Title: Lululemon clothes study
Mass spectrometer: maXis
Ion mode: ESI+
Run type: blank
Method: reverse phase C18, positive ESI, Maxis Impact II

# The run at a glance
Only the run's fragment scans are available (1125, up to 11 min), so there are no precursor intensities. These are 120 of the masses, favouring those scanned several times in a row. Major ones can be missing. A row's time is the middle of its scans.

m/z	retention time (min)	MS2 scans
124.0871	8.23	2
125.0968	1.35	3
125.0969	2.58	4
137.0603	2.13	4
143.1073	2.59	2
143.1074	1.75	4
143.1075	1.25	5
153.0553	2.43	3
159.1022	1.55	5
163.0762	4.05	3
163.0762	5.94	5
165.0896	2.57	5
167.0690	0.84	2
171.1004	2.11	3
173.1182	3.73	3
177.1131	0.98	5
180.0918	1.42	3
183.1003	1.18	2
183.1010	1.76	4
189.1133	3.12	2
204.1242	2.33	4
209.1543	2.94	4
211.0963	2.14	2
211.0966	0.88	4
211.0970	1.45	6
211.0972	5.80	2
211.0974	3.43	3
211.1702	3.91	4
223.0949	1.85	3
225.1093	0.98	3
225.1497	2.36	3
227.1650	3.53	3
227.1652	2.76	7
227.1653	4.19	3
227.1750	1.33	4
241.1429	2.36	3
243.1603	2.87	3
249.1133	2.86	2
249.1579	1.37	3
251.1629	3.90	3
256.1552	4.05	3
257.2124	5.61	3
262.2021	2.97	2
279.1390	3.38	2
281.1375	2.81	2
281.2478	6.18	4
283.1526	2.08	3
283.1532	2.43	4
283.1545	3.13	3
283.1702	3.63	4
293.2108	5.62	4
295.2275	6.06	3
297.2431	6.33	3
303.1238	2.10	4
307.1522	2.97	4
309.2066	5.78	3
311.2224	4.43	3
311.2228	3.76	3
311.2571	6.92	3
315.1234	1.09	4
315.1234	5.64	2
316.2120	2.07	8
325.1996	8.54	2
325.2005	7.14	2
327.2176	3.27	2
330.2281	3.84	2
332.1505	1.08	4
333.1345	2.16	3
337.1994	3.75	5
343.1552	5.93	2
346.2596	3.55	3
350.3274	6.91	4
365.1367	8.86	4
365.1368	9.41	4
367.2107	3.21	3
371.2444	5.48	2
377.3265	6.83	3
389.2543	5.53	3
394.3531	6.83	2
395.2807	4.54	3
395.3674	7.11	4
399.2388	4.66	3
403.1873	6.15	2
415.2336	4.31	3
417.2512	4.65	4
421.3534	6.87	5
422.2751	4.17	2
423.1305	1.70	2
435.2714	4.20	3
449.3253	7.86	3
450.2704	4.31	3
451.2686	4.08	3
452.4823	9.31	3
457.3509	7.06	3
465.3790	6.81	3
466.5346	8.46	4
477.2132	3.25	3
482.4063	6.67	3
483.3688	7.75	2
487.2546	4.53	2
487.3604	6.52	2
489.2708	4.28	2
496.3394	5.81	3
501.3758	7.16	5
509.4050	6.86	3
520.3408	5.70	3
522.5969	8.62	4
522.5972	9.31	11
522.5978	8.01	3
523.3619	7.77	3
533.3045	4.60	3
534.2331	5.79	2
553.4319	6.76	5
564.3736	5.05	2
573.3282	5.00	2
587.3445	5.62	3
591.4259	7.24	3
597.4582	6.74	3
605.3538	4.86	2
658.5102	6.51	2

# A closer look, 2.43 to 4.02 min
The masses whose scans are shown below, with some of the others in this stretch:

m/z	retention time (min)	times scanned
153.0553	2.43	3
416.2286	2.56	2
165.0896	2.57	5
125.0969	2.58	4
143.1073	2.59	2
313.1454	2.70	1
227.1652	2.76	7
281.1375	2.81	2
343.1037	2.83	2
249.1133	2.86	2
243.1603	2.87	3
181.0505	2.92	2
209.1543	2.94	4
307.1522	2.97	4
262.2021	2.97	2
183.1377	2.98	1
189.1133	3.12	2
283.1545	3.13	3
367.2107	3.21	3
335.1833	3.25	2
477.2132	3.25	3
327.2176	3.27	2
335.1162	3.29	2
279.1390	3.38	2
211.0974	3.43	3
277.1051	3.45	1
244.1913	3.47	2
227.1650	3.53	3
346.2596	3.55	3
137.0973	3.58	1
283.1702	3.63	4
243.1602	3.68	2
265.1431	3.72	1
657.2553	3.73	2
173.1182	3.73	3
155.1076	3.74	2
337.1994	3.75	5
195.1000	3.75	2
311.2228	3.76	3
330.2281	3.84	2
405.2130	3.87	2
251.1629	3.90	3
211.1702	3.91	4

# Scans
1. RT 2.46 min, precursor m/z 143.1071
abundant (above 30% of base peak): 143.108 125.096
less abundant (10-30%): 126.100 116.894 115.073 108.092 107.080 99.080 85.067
The ion is C8H15O2+. This ion alone may not settle the call.
Assigned peaks: 85.067: C5H9O+ (C3H6O lost); 99.080: C6H11O+ (C2H4O lost); 125.096: C8H13O+ (H2O lost); 143.108: C8H15O2+ precursor

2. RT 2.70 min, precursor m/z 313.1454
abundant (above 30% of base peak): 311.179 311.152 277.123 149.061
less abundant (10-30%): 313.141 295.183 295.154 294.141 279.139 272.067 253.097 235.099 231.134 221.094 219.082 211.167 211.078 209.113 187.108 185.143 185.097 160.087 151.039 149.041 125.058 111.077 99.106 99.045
Precursor loses 2 H2O to 277.123, C6H6 to 235.099.

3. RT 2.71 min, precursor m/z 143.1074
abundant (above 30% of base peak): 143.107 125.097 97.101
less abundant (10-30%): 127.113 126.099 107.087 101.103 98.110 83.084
The ion is C8H15O2+. Class: Lactones.
Assigned peaks: 83.084: C6H11+ (C2H4O2 lost); 97.101: C7H13+ (CH2O2 lost); 107.087: C8H11+ (2 H2O lost); 125.097: C8H13O+ (H2O lost); 143.107: C8H15O2+ precursor

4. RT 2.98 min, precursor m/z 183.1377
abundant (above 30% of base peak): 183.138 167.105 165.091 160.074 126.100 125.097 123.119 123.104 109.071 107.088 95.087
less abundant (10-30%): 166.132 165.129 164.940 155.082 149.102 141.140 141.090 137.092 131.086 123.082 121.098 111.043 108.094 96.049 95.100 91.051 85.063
Tentative composition C11H19O2+. Much of the strong signal is not assigned to this ion.

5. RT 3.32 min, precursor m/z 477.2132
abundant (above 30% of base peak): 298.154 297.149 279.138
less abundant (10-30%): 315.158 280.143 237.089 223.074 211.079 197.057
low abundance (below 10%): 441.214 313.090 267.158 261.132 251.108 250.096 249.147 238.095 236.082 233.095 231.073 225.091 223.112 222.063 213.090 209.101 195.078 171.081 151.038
Ion C25H33O9+, likely [M+H]+ of C25H32O9; structure open.
Assigned peaks: 151.038: C8H7O3+; 171.081: C12H11O+; 209.101: C8H17O6+; 213.090: C14H13O2+; 223.074: C15H11O2+; 223.112: C16H15O+; 225.091: C15H13O2+; 231.073: C6H15O9+; 233.095: C17H13O+; 237.089: C16H13O2+; 249.147: C15H21O3+; 251.108: C17H15O2+; 261.132: C12H21O6+; 267.158: C15H23O4+; 279.138: C19H19O2+; 297.149: C19H21O3+; 313.090: C14H17O8+; 315.158: C19H23O4+

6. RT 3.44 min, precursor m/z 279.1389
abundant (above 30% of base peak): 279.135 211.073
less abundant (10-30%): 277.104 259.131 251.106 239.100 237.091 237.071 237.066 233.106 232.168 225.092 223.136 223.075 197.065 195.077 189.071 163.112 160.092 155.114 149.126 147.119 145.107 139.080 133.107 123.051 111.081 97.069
Precursor loses HF to 259.131, C2H4 to 251.106, C3H6 to 237.091, C4H8 to 223.075. Ranked ion formulas (unconfirmed): C19H19O2+, score 0.43.

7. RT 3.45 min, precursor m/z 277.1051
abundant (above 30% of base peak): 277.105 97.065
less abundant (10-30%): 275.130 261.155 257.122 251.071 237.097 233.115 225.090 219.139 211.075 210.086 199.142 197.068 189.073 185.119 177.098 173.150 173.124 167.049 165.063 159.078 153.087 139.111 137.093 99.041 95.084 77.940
Precursor loses CO2 to 233.115.

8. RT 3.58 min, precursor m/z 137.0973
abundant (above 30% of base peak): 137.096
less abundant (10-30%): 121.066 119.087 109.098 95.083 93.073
Tentative composition C9H13O+.

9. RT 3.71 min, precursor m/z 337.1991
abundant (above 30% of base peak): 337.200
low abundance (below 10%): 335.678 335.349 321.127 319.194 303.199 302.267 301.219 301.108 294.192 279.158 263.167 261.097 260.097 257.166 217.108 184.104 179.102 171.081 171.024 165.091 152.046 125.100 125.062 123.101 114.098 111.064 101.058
Tentative composition C17H30NaO5+. This ion alone may not settle the call.

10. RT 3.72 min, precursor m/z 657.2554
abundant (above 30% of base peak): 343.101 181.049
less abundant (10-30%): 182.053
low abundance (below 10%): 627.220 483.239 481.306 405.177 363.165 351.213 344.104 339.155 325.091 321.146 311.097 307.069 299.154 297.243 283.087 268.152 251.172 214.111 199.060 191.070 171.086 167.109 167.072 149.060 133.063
Ion C34H41O13+, likely [M+H]+ of C34H40O13; structure open.
Structure candidates for C34H40O13 [M+H]+, most likely first: 0.12 COc1cc(C(=O)OCC2OC(OC(CCc3ccc(O)cc3)CC(=O)CCc3ccc(O)cc3)C(O)C(O)C2O)cc(OC)c1O (in silico); 0.88 something else
Assigned peaks: 167.072: C9H11O3+; 181.049: C9H9O4+; 199.060: C9H11O5+; 321.146: C21H21O3+; 325.091: C15H17O8+; 339.155: C21H23O4+

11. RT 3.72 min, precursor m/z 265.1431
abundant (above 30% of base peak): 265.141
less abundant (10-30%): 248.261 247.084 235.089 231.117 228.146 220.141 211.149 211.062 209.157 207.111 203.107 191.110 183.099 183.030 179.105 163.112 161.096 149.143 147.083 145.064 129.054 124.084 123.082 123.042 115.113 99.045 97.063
Tentative composition C15H21O4+. Much of the strong signal is not assigned to this ion.

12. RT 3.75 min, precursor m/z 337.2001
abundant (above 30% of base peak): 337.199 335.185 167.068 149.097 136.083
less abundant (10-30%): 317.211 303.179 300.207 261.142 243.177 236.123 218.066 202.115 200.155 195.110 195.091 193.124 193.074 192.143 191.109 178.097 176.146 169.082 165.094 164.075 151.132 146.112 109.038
Tentative composition C17H30NaO5+. This ion alone may not settle the call.

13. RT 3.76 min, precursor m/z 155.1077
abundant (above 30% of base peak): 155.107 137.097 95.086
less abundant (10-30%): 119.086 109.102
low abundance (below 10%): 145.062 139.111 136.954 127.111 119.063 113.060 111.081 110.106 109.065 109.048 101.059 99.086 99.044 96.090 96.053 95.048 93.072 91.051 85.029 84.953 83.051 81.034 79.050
The ion is C9H15O2+.
Assigned peaks: 81.034: C5H5O+ (C4H10O lost); 83.051: C5H7O+ (C4H8O lost); 85.029: C4H5O2+ (C5H10 lost); 95.048: C6H7O+ (C3H8O lost); 95.086: C7H11+ (C2H4O2 lost); 99.044: C5H7O2+ (C4H8 lost); 101.059: C5H9O2+ (C4H6 lost); 109.065: C7H9O+ (C2H6O lost); 109.102: C8H13+ (CH2O2 lost); 111.081: C7H11O+ (C2H4O lost); 119.086: C9H11+ (2 H2O lost); 127.111: C8H15O+ (CO lost); 137.097: C9H13O+ (H2O lost); 155.107: C9H15O2+ precursor

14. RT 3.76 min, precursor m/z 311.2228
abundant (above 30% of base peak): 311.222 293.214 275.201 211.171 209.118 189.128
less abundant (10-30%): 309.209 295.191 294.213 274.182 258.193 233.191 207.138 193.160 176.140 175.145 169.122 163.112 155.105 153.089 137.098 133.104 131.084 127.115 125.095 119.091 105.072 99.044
Tentative composition C18H31O4+.
Assigned peaks: 99.044: C5H7O2+; 105.072: C8H9+; 125.095: C8H13O+; 131.084: C10H11+; 155.105: C9H15O2+; 163.112: C11H15O+; 169.122: C10H17O2+; 193.160: C13H21O+; 207.138: C13H19O2+; 209.118: C12H17O3+; 211.171: C13H23O2+; 233.191: C16H25O+ (C2H6O3 lost); 275.201: C18H27O2+ (2 H2O lost); 293.214: C18H29O3+ (H2O lost); 295.191: C17H27O4+ (CH4 lost); 311.222: C18H31O4+ precursor

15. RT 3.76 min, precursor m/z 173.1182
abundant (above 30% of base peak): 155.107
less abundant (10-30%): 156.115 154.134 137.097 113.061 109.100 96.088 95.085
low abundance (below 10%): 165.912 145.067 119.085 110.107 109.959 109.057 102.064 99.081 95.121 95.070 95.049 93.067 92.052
Ion C9H17O3+, likely [M+H]+ of C9H16O3; structure open.
Structure candidates for C9H16O3 [M+H]+, most likely first: 0.20 4-oxononanoic acid, CCCCCC(=O)CCC(=O)O; 0.06 6-(2-hydroxybutyl)oxan-2-one, CCC(O)CC1CCCC(=O)O1; 0.74 something else
Assigned peaks: 95.085: C7H11+ (C2H6O3 lost); 99.081: C6H11O+ (C3H6O2 lost); 109.100: C8H13+ (CH2O2 + H2O lost); 113.061: C6H9O2+ (C3H8O lost); 119.085: C9H11+ (3 H2O lost); 137.097: C9H13O+ (2 H2O lost); 155.107: C9H15O2+ (H2O lost)

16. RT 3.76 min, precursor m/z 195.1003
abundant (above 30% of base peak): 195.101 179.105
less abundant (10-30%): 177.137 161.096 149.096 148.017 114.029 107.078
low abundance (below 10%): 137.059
Appears at about the same time as scan 15, and the two masses fit one molecule, C9H16O3, as [M+H]+ there and [M+Na]+ here. So this ion is probably C9H16NaO3+.

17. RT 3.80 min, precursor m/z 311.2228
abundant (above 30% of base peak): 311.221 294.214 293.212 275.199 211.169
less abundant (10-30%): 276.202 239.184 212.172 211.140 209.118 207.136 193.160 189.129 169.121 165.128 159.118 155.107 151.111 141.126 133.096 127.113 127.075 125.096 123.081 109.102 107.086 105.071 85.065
Tentative composition C18H31O4+.
Assigned peaks: 85.065: C5H9O+; 105.071: C8H9+; 107.086: C8H11+; 109.102: C8H13+; 123.081: C8H11O+; 125.096: C8H13O+; 127.075: C7H11O2+; 127.113: C8H15O+; 141.126: C9H17O+; 151.111: C10H15O+; 155.107: C9H15O2+; 159.118: C12H15+; 165.128: C11H17O+; 169.121: C10H17O2+; 193.160: C13H21O+; 207.136: C13H19O2+; 209.118: C12H17O3+; 211.169: C13H23O2+; 275.199: C18H27O2+ (2 H2O lost); 293.212: C18H29O3+ (H2O lost); 311.221: C18H31O4+ precursor

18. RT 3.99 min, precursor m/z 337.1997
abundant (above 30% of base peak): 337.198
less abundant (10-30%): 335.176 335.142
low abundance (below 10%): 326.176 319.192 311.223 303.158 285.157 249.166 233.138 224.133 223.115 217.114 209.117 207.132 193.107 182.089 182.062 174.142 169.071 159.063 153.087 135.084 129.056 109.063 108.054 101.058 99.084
Tentative composition C15H25N6O3+. A better scan would help confirm this.
Assigned peaks: 108.054: C5H6N3+; 129.056: C6H9O3+; 169.071: C6H9N4O2+; 182.062: C12H8NO+; 193.107: C9H13N4O+; 249.166: C8H21N6O3+ (C7H4 lost); 303.158: C14H19N6O2+; 337.198: C15H25N6O3+ precursor

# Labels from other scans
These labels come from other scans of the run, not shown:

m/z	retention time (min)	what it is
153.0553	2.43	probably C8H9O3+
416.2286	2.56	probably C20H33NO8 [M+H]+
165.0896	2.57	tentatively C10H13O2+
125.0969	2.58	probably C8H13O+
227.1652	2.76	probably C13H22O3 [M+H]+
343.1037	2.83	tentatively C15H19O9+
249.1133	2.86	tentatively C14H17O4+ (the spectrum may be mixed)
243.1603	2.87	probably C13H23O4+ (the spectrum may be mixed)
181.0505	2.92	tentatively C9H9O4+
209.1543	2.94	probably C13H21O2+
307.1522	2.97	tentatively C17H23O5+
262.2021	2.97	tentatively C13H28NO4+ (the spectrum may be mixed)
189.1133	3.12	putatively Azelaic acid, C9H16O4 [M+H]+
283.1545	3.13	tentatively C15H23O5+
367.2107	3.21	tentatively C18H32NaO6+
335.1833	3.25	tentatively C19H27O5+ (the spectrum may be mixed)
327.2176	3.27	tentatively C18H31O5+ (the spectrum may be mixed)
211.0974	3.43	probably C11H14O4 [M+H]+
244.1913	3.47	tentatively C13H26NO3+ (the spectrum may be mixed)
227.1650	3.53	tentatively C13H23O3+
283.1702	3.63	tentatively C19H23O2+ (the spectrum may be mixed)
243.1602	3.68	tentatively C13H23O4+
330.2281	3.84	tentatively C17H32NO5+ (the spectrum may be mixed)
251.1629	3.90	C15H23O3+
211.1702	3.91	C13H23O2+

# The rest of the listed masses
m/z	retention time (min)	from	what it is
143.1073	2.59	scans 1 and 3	probably C8H15O2+
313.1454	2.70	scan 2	unlabelled
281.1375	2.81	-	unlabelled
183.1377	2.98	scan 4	tentatively C11H19O2+ (the spectrum may be mixed)
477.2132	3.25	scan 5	probably C25H32O9 [M+H]+
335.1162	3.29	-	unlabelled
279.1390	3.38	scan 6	unlabelled
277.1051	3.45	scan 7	unlabelled
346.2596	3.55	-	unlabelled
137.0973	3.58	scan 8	tentatively C9H13O+
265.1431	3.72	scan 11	tentatively C15H21O4+ (the spectrum may be mixed)
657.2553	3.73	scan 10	probably C34H40O13 [M+H]+
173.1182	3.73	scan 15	probably C9H16O3 [M+H]+
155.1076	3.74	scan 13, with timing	probably [M+H-H2O]+ of the molecule that gives 173.1182 (C9H16O3)
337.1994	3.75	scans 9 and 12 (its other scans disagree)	tentatively C17H30NaO5+
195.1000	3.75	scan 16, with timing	probably [M+Na]+ of the molecule that gives 173.1182 (C9H16O3)
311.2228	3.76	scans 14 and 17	tentatively C18H31O4+
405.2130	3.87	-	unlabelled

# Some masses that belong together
- At 3.73 min, 3 masses probably come from one molecule, C9H16O3: 173.1182 [M+H]+, 195.1000 [M+Na]+ and 155.1076 [M+H-H2O]+.